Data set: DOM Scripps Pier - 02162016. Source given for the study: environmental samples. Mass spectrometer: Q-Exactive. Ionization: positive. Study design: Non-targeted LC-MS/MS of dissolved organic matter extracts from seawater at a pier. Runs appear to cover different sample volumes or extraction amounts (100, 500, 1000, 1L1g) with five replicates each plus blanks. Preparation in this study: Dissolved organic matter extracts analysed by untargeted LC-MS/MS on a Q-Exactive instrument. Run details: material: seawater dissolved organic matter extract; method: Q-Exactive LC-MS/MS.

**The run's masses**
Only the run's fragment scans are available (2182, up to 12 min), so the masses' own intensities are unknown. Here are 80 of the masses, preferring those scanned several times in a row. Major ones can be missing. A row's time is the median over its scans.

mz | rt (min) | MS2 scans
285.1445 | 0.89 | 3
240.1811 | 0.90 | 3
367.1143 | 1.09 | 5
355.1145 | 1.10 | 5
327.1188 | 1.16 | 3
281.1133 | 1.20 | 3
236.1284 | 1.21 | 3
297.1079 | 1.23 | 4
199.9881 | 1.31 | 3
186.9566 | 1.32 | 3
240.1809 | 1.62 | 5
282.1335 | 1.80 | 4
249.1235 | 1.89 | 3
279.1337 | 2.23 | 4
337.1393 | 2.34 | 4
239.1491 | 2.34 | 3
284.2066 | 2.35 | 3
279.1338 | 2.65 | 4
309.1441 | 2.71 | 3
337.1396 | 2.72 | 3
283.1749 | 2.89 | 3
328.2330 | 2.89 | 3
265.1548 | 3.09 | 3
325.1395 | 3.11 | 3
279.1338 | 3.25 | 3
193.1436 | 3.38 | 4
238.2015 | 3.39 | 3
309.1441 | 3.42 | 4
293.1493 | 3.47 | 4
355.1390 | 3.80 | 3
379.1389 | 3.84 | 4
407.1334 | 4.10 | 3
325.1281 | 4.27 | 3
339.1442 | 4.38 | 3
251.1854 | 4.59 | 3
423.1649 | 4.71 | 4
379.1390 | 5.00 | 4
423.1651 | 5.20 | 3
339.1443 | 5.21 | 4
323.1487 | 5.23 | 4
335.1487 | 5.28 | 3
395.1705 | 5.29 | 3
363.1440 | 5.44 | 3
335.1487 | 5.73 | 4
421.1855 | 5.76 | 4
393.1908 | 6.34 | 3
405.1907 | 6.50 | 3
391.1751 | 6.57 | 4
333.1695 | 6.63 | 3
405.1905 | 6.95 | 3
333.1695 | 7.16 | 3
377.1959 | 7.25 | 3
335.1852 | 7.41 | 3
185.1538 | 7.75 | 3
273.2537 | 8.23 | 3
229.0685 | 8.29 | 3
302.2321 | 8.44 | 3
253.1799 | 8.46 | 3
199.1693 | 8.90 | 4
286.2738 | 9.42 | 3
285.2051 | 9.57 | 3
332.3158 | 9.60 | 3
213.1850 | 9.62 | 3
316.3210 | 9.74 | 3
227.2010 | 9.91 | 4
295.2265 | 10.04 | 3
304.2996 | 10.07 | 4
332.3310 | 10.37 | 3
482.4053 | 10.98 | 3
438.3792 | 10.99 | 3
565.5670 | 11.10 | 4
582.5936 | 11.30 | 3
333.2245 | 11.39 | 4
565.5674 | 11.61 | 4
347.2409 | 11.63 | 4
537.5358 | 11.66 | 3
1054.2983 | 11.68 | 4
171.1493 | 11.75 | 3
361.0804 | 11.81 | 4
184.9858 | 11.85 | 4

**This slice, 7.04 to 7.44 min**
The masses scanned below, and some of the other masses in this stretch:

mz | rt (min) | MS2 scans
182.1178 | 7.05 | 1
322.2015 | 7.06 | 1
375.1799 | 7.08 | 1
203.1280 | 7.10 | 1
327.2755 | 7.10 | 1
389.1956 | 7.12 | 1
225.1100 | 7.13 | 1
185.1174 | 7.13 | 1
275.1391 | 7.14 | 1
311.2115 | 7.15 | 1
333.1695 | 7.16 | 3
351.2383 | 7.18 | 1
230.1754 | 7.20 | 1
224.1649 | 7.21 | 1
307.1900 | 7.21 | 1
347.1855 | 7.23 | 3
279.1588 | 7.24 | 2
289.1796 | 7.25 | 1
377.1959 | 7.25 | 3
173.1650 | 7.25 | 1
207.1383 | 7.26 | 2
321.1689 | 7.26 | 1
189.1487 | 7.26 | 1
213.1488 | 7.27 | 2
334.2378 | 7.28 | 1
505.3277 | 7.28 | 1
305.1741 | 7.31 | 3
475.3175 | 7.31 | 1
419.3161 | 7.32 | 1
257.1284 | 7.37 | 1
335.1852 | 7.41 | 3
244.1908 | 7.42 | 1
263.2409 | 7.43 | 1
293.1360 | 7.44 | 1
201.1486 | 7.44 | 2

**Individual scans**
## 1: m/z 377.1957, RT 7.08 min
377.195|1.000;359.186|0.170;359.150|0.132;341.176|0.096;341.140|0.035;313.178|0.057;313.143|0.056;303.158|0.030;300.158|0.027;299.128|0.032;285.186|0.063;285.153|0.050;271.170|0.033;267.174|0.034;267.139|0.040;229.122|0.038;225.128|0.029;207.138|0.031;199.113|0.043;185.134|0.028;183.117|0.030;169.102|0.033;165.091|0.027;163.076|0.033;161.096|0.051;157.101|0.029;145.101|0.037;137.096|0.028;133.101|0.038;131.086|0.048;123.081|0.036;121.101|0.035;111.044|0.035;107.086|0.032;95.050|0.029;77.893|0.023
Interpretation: C21H29O6+; most likely C21H28O6 as [M+H]+. No structure assigned.
Possible structures for C21H28O6 [M+H]+ (probability):
- 8% CCC12CCC3=C(COC3=O)C1CC1OC13C(O)C(C(C)C)C(O)C1OC123
- 7% picrasin B, COC1=C(C)C2CC(=O)OC3CC4C(C)CC(O)C(=O)C4(C)C(C1=O)C32C
- 4% 12alpha-Hydroxy-13,18-dehydroparain, C=C1C(O)C(O)C2C3(C)C(=O)C(OC)=CC(C)C3CC3OC(=O)CC1C32C
- 81% not listed
Peaks:
- 95.050 = C6H7O+
- 107.086 = C8H11+
- 111.044 = C6H7O2+
- 121.101 = C9H13+
- 123.081 = C8H11O+
- 131.086 = C10H11+
- 133.101 = C10H13+
- 137.096 = C9H13O+
- 145.101 = C11H13+
- 157.101 = C12H13+
- 161.096 = C11H13O+
- 163.076 = C10H11O2+
- 165.091 = C10H13O2+
- 169.102 = C13H13+
- 183.117 = C14H15+
- 185.134 = C14H17+
- 207.138 = C13H19O2+
- 225.128 = C16H17O+
- 229.122 = C15H17O2+
- 267.139 = C18H19O2+
- 267.174 = C19H23O+
- 271.170 = C18H23O2+
- 285.186 = C19H25O2+ (C2H4O4 lost)
- 299.128 = C18H19O4+
- 300.158 = C15H24O6+•
- 341.176 = C21H25O4+ (2 H2O lost)
- 359.186 = C21H27O5+ (H2O lost)
- 377.195 = C21H29O6+ precursor

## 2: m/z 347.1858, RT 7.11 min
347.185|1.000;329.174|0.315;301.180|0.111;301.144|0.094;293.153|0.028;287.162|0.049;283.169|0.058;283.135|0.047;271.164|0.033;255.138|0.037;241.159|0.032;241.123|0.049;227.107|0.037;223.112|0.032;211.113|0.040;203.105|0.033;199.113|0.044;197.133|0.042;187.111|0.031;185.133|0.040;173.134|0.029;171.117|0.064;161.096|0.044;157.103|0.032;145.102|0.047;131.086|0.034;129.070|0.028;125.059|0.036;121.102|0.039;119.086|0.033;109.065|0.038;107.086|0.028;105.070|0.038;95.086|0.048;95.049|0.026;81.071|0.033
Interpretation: The ion is C20H27O5+.
Peaks:
- 81.071 = C6H9+
- 95.049 = C6H7O+
- 95.086 = C7H11+
- 105.070 = C8H9+
- 107.086 = C8H11+
- 109.065 = C7H9O+
- 119.086 = C9H11+
- 121.102 = C9H13+
- 125.059 = C7H9O2+
- 129.070 = C10H9+
- 131.086 = C10H11+
- 145.102 = C11H13+
- 161.096 = C11H13O+
- 171.117 = C13H15+
- 185.133 = C14H17+
- 187.111 = C13H15O+
- 197.133 = C15H17+
- 199.113 = C14H15O+
- 211.113 = C15H15O+
- 227.107 = C15H15O2+
- 241.123 = C16H17O2+
- 241.159 = C17H21O+
- 255.138 = C17H19O2+ (C3H8O3 lost)
- 283.169 = C19H23O2+ (CH2O2 + H2O lost)
- 301.144 = C18H21O4+ (C2H6O lost)
- 301.180 = C19H25O3+ (CH2O2 lost)
- 329.174 = C20H25O4+ (H2O lost)
- 347.185 = C20H27O5+ precursor

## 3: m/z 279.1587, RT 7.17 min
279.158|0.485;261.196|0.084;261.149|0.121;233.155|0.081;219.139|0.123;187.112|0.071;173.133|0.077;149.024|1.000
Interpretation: The ion is C16H23O4+. Likely class: Benzene and substituted derivatives.
Peaks:
- 149.024 = C8H5O3+
- 173.133 = C13H17+
- 187.112 = C13H15O+ (C3H8O3 lost)
- 233.155 = C15H21O2+ (CH2O2 lost)
- 261.149 = C16H21O3+ (H2O lost)
- 279.158 = C16H23O4+ precursor

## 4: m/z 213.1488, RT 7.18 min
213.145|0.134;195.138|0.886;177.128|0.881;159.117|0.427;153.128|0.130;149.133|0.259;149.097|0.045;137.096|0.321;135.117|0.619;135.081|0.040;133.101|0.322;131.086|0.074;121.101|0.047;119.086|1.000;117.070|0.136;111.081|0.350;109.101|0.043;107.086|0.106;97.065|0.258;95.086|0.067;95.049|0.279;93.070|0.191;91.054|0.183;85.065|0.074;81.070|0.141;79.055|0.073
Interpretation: The ion is C12H21O3+.
Peaks:
- 79.055 = C6H7+
- 81.070 = C6H9+
- 85.065 = C5H9O+
- 91.054 = C7H7+
- 93.070 = C7H9+
- 95.049 = C6H7O+
- 95.086 = C7H11+
- 97.065 = C6H9O+
- 107.086 = C8H11+
- 109.101 = C8H13+
- 111.081 = C7H11O+
- 117.070 = C9H9+
- 119.086 = C9H11+
- 121.101 = C9H13+ (C3H8O3 lost)
- 131.086 = C10H11+
- 133.101 = C10H13+
- 135.081 = C9H11O+
- 135.117 = C10H15+ (C2H6O3 lost)
- 137.096 = C9H13O+ (C3H8O2 lost)
- 149.097 = C10H13O+
- 149.133 = C11H17+ (CH2O2 + H2O lost)
- 153.128 = C10H17O+ (C2H4O2 lost)
- 159.117 = C12H15+ (3 H2O lost)
- 177.128 = C12H17O+ (2 H2O lost)
- 195.138 = C12H19O2+ (H2O lost)

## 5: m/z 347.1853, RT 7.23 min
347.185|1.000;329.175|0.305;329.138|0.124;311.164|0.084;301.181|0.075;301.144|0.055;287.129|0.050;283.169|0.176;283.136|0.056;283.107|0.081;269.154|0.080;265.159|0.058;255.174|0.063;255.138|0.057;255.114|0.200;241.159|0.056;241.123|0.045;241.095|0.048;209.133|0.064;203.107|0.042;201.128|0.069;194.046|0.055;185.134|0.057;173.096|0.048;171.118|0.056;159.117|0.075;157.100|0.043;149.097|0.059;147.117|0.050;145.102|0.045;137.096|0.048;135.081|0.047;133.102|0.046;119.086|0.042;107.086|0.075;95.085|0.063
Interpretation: The ion is C20H27O5+.
Peaks:
- 95.085 = C7H11+
- 107.086 = C8H11+
- 119.086 = C9H11+
- 133.102 = C10H13+
- 135.081 = C9H11O+
- 137.096 = C9H13O+
- 145.102 = C11H13+
- 147.117 = C11H15+
- 149.097 = C10H13O+
- 159.117 = C12H15+
- 171.118 = C13H15+
- 173.096 = C12H13O+
- 185.134 = C14H17+
- 201.128 = C14H17O+
- 203.107 = C13H15O2+
- 209.133 = C16H17+
- 241.123 = C16H17O2+
- 241.159 = C17H21O+
- 255.138 = C17H19O2+ (C3H8O3 lost)
- 255.174 = C18H23O+ (C2H4O4 lost)
- 265.159 = C19H21O+
- 269.154 = C18H21O2+ (C2H6O3 lost)
- 283.169 = C19H23O2+ (CH2O2 + H2O lost)
- 287.129 = C17H19O4+ (C3H8O lost)
- 301.144 = C18H21O4+ (C2H6O lost)
- 301.181 = C19H25O3+ (CH2O2 lost)
- 311.164 = C20H23O3+ (2 H2O lost)
- 329.175 = C20H25O4+ (H2O lost)
- 347.185 = C20H27O5+ precursor

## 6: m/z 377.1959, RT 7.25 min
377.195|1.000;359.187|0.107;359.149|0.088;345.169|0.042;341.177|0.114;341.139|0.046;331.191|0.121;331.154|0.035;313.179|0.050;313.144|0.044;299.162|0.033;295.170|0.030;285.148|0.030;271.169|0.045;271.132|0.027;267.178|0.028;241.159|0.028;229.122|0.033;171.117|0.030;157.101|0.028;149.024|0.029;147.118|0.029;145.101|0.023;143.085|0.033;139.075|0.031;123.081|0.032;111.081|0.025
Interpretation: C21H29O6+; most likely C21H28O6 as [M+H]+. No structure assigned.
Peaks:
- 111.081 = C7H11O+
- 123.081 = C8H11O+
- 139.075 = C8H11O2+
- 143.085 = C11H11+
- 145.101 = C11H13+
- 147.118 = C11H15+
- 149.024 = C8H5O3+
- 157.101 = C12H13+
- 171.117 = C13H15+
- 229.122 = C15H17O2+
- 241.159 = C17H21O+
- 295.170 = C20H23O2+
- 313.144 = C19H21O4+
- 313.179 = C20H25O3+ (CH2O2 + H2O lost)
- 331.154 = C19H23O5+ (C2H6O lost)
- 331.191 = C20H27O4+ (CH2O2 lost)
- 359.187 = C21H27O5+ (H2O lost)
- 377.195 = C21H29O6+ precursor

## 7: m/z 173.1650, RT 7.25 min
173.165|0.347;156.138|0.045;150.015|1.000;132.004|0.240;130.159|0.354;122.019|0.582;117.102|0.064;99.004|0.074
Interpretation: The ion is C9H21N2O+. Some main peaks are unassigned, so the spectrum may be mixed.

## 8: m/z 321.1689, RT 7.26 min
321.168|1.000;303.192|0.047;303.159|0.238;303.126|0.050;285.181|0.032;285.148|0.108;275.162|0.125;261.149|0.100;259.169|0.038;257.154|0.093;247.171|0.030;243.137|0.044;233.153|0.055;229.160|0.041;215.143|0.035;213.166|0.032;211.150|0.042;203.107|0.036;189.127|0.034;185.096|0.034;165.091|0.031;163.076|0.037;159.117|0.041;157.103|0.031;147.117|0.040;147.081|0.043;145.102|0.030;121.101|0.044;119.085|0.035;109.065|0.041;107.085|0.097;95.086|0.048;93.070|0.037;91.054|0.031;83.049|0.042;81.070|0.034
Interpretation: Mass differences fit H2O to 303.159, 2 H2O to 285.148, CH2O2 + H2O to 257.154, C6H10O5 to 159.117. By mass alone: 159.117 C12H15+, 147.117 C11H15+, 121.101 C9H13+, 119.085 C9H11+, 109.065 C7H9O+, 107.085 C8H11+, 95.086 C7H11+, 93.070 C7H9+, 91.054 C7H7+, 83.049 C5H7O+, 81.070 C6H9+.

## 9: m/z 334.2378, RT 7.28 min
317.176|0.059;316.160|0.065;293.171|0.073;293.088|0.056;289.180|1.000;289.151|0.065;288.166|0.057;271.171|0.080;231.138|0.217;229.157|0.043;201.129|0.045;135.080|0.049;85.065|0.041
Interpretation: Tentative composition C20H32NO3+. This spectrum alone may not be enough to confirm it.
Peaks:
- 85.065 = C5H9O+
- 135.080 = C9H11O+
- 231.138 = C15H19O2+
- 271.171 = C18H23O2+
- 289.180 = C18H25O3+ (C2H7N lost)

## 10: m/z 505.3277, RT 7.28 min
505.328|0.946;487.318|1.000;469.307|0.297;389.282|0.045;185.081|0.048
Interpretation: The ion is C28H45N2O6+.
Peaks:
- 185.081 = C9H13O4+
- 469.307 = C28H41N2O4+ (2 H2O lost)
- 487.318 = C28H43N2O5+ (H2O lost)
- 505.328 = C28H45N2O6+ precursor

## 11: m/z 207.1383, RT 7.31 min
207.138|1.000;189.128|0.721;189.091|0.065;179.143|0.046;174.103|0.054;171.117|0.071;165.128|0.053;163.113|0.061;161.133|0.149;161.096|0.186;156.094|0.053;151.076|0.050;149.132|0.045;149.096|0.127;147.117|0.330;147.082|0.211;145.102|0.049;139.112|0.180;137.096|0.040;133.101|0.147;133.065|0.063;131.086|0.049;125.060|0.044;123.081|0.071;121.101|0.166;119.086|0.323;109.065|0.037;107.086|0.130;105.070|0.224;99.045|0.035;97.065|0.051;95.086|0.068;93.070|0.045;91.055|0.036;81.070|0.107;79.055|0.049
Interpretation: The ion is C13H19O2+.
Peaks:
- 79.055 = C6H7+
- 81.070 = C6H9+
- 91.055 = C7H7+
- 93.070 = C7H9+
- 95.086 = C7H11+
- 97.065 = C6H9O+
- 99.045 = C5H7O2+
- 105.070 = C8H9+
- 107.086 = C8H11+
- 109.065 = C7H9O+ (C6H10O lost)
- 119.086 = C9H11+ (C4H8O2 lost)
- 121.101 = C9H13+ (C4H6O2 lost)
- 123.081 = C8H11O+ (C5H8O lost)
- 125.060 = C7H9O2+ (C6H10 lost)
- 131.086 = C10H11+ (C3H8O2 lost)
- 133.065 = C9H9O+ (C4H10O lost)
- 133.101 = C10H13+ (C3H6O2 lost)
- 137.096 = C9H13O+ (C4H6O lost)
- 139.112 = C9H15O+ (C4H4O lost)
- 145.102 = C11H13+ (C2H6O2 lost)
- 147.082 = C10H11O+ (C3H8O lost)
- 147.117 = C11H15+ (C2H4O2 lost)
- 149.096 = C10H13O+ (C3H6O lost)
- 149.132 = C11H17+ (C2H2O2 lost)
- 151.076 = C9H11O2+ (C4H8 lost)
- 161.096 = C11H13O+ (C2H6O lost)
- 161.133 = C12H17+ (CH2O2 lost)
- 163.113 = C11H15O+ (C2H4O lost)
- 165.128 = C11H17O+ (C2H2O lost)
- 171.117 = C13H15+ (2 H2O lost)
- 179.143 = C12H19O+ (CO lost)
- 189.128 = C13H17O+ (H2O lost)
- 207.138 = C13H19O2+ precursor

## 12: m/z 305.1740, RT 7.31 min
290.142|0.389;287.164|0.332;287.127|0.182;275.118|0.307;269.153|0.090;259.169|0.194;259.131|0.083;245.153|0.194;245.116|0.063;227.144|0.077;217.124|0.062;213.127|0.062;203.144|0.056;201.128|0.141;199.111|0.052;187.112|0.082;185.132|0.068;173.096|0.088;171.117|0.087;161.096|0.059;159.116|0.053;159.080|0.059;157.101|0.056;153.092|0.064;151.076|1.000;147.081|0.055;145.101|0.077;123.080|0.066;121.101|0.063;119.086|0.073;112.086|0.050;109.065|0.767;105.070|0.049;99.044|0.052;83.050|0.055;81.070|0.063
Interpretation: Mass differences fit H2O to 287.164, CH2O2 to 259.169, C2H4O2 to 245.153. By mass alone: 171.117 C13H15+, 157.101 C12H13+, 153.092 C9H13O2+, 151.076 C9H11O2+, 145.101 C11H13+, 123.080 C8H11O+, 121.101 C9H13+, 119.086 C9H11+, 109.065 C7H9O+, 83.050 C5H7O+, 81.070 C6H9+.

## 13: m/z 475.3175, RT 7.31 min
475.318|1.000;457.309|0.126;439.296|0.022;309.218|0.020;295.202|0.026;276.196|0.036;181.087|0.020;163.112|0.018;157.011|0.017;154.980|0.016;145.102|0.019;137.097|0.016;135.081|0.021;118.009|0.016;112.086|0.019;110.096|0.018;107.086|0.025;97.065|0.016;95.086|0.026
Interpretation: Tentative composition C27H43N2O5+.
Peaks:
- 95.086 = C7H11+
- 97.065 = C6H9O+
- 107.086 = C8H11+
- 110.096 = C7H12N+
- 135.081 = C9H11O+
- 137.097 = C9H13O+
- 145.102 = C11H13+
- 163.112 = C11H15O+
- 276.196 = C17H26NO2+
- 295.202 = C16H27N2O3+
- 309.218 = C17H29N2O3+
- 439.296 = C27H39N2O3+ (2 H2O lost)
- 475.318 = C27H43N2O5+ precursor

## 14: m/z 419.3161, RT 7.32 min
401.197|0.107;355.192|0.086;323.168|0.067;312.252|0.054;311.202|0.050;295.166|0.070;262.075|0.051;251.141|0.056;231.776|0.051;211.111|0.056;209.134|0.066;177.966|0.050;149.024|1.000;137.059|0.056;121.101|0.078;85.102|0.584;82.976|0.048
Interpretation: Formula candidates: C26H43O4+ 0.71. The first would be C26H42O4 as [M+H]+. Assuming C26H43O4+: fragments: 211.111 C15H15O+, 149.024 C8H5O3+, 121.101 C9H13+, 85.102 C6H13+.

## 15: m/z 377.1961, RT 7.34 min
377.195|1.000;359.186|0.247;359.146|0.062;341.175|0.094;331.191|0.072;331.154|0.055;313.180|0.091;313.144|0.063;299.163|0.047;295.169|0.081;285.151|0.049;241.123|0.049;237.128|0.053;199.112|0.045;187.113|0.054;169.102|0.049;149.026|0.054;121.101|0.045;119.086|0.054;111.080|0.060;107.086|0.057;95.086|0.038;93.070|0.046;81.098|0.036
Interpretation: The ion is C21H29O6+. Likely class: Prenol lipids.
Peaks:
- 93.070 = C7H9+
- 95.086 = C7H11+
- 107.086 = C8H11+
- 111.080 = C7H11O+
- 119.086 = C9H11+
- 121.101 = C9H13+
- 169.102 = C13H13+
- 187.113 = C13H15O+
- 199.112 = C14H15O+
- 241.123 = C16H17O2+
- 295.169 = C20H23O2+
- 313.144 = C19H21O4+
- 313.180 = C20H25O3+ (CH2O2 + H2O lost)
- 331.154 = C19H23O5+ (C2H6O lost)
- 331.191 = C20H27O4+ (CH2O2 lost)
- 341.175 = C21H25O4+ (2 H2O lost)
- 359.186 = C21H27O5+ (H2O lost)
- 377.195 = C21H29O6+ precursor

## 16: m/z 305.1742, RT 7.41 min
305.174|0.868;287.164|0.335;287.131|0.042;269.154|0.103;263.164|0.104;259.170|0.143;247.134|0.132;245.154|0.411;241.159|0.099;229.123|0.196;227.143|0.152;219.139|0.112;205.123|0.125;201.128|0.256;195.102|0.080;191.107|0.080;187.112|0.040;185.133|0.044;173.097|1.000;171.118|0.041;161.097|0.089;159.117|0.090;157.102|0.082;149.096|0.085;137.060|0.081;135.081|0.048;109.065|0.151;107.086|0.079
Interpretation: The ion is C18H25O4+.
Peaks:
- 107.086 = C8H11+
- 109.065 = C7H9O+
- 135.081 = C9H11O+
- 137.060 = C8H9O2+
- 149.096 = C10H13O+
- 157.102 = C12H13+
- 159.117 = C12H15+
- 161.097 = C11H13O+
- 171.118 = C13H15+
- 173.097 = C12H13O+
- 185.133 = C14H17+
- 187.112 = C13H15O+
- 191.107 = C12H15O2+
- 195.102 = C11H15O3+
- 201.128 = C14H17O+
- 205.123 = C13H17O2+
- 219.139 = C14H19O2+ (C4H6O2 lost)
- 227.143 = C16H19O+ (C2H6O3 lost)
- 229.123 = C15H17O2+ (C3H8O2 lost)
- 241.159 = C17H21O+ (CH2O2 + H2O lost)
- 245.154 = C16H21O2+ (C2H4O2 lost)
- 247.134 = C15H19O3+ (C3H6O lost)
- 259.170 = C17H23O2+ (CH2O2 lost)
- 263.164 = C16H23O3+ (C2H2O lost)
- 269.154 = C18H21O2+ (2 H2O lost)
- 287.164 = C18H23O3+ (H2O lost)
- 305.174 = C18H25O4+ precursor

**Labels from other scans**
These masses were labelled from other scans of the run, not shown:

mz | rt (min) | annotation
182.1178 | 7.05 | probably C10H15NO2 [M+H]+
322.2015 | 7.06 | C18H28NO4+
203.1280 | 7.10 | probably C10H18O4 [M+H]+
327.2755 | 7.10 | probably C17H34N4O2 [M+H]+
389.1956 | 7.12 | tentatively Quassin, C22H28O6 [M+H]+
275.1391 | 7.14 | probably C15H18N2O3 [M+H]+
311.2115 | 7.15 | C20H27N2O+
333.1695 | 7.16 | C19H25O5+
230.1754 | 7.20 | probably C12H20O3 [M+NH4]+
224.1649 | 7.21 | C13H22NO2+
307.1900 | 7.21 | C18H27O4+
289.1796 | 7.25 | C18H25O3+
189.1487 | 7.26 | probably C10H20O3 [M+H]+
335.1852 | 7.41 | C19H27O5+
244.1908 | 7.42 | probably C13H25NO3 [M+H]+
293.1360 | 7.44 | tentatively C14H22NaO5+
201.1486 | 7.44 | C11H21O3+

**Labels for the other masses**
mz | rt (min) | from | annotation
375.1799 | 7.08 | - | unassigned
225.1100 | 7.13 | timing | probably [M+Na]+ of the molecule that gives 203.1280 (C10H18O4)
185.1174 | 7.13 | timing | probably [M+H-H2O]+ of the molecule that gives 203.1280 (C10H18O4)
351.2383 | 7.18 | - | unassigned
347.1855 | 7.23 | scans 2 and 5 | C20H27O5+
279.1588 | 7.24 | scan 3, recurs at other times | C16H23O4+ (perhaps background, or a peak's tail)
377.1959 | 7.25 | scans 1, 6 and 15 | probably C21H28O6 [M+H]+
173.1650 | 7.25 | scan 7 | probably C9H21N2O+ (the spectrum may be mixed)
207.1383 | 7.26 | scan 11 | C13H19O2+
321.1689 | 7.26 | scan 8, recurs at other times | unassigned (perhaps background, or a peak's tail)
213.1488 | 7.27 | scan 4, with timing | probably [M+H]+ of the molecule that gives 230.1754 (C12H20O3)
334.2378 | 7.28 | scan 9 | tentatively C20H32NO3+
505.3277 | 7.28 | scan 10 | C28H45N2O6+
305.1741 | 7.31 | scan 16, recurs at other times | C18H25O4+ (perhaps background, or a peak's tail)
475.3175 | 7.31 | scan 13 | tentatively C27H43N2O5+
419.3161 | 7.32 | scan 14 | unassigned
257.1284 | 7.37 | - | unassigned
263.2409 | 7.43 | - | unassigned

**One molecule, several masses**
- At 7.10 min, 3 masses probably come from one molecule, C10H18O4: 203.1280 [M+H]+, 225.1100 [M+Na]+ and 185.1174 [M+H-H2O]+.
- At 7.20 min, 2 masses probably come from one molecule, C12H20O3: 230.1754 [M+NH4]+ and 213.1488 [M+H]+.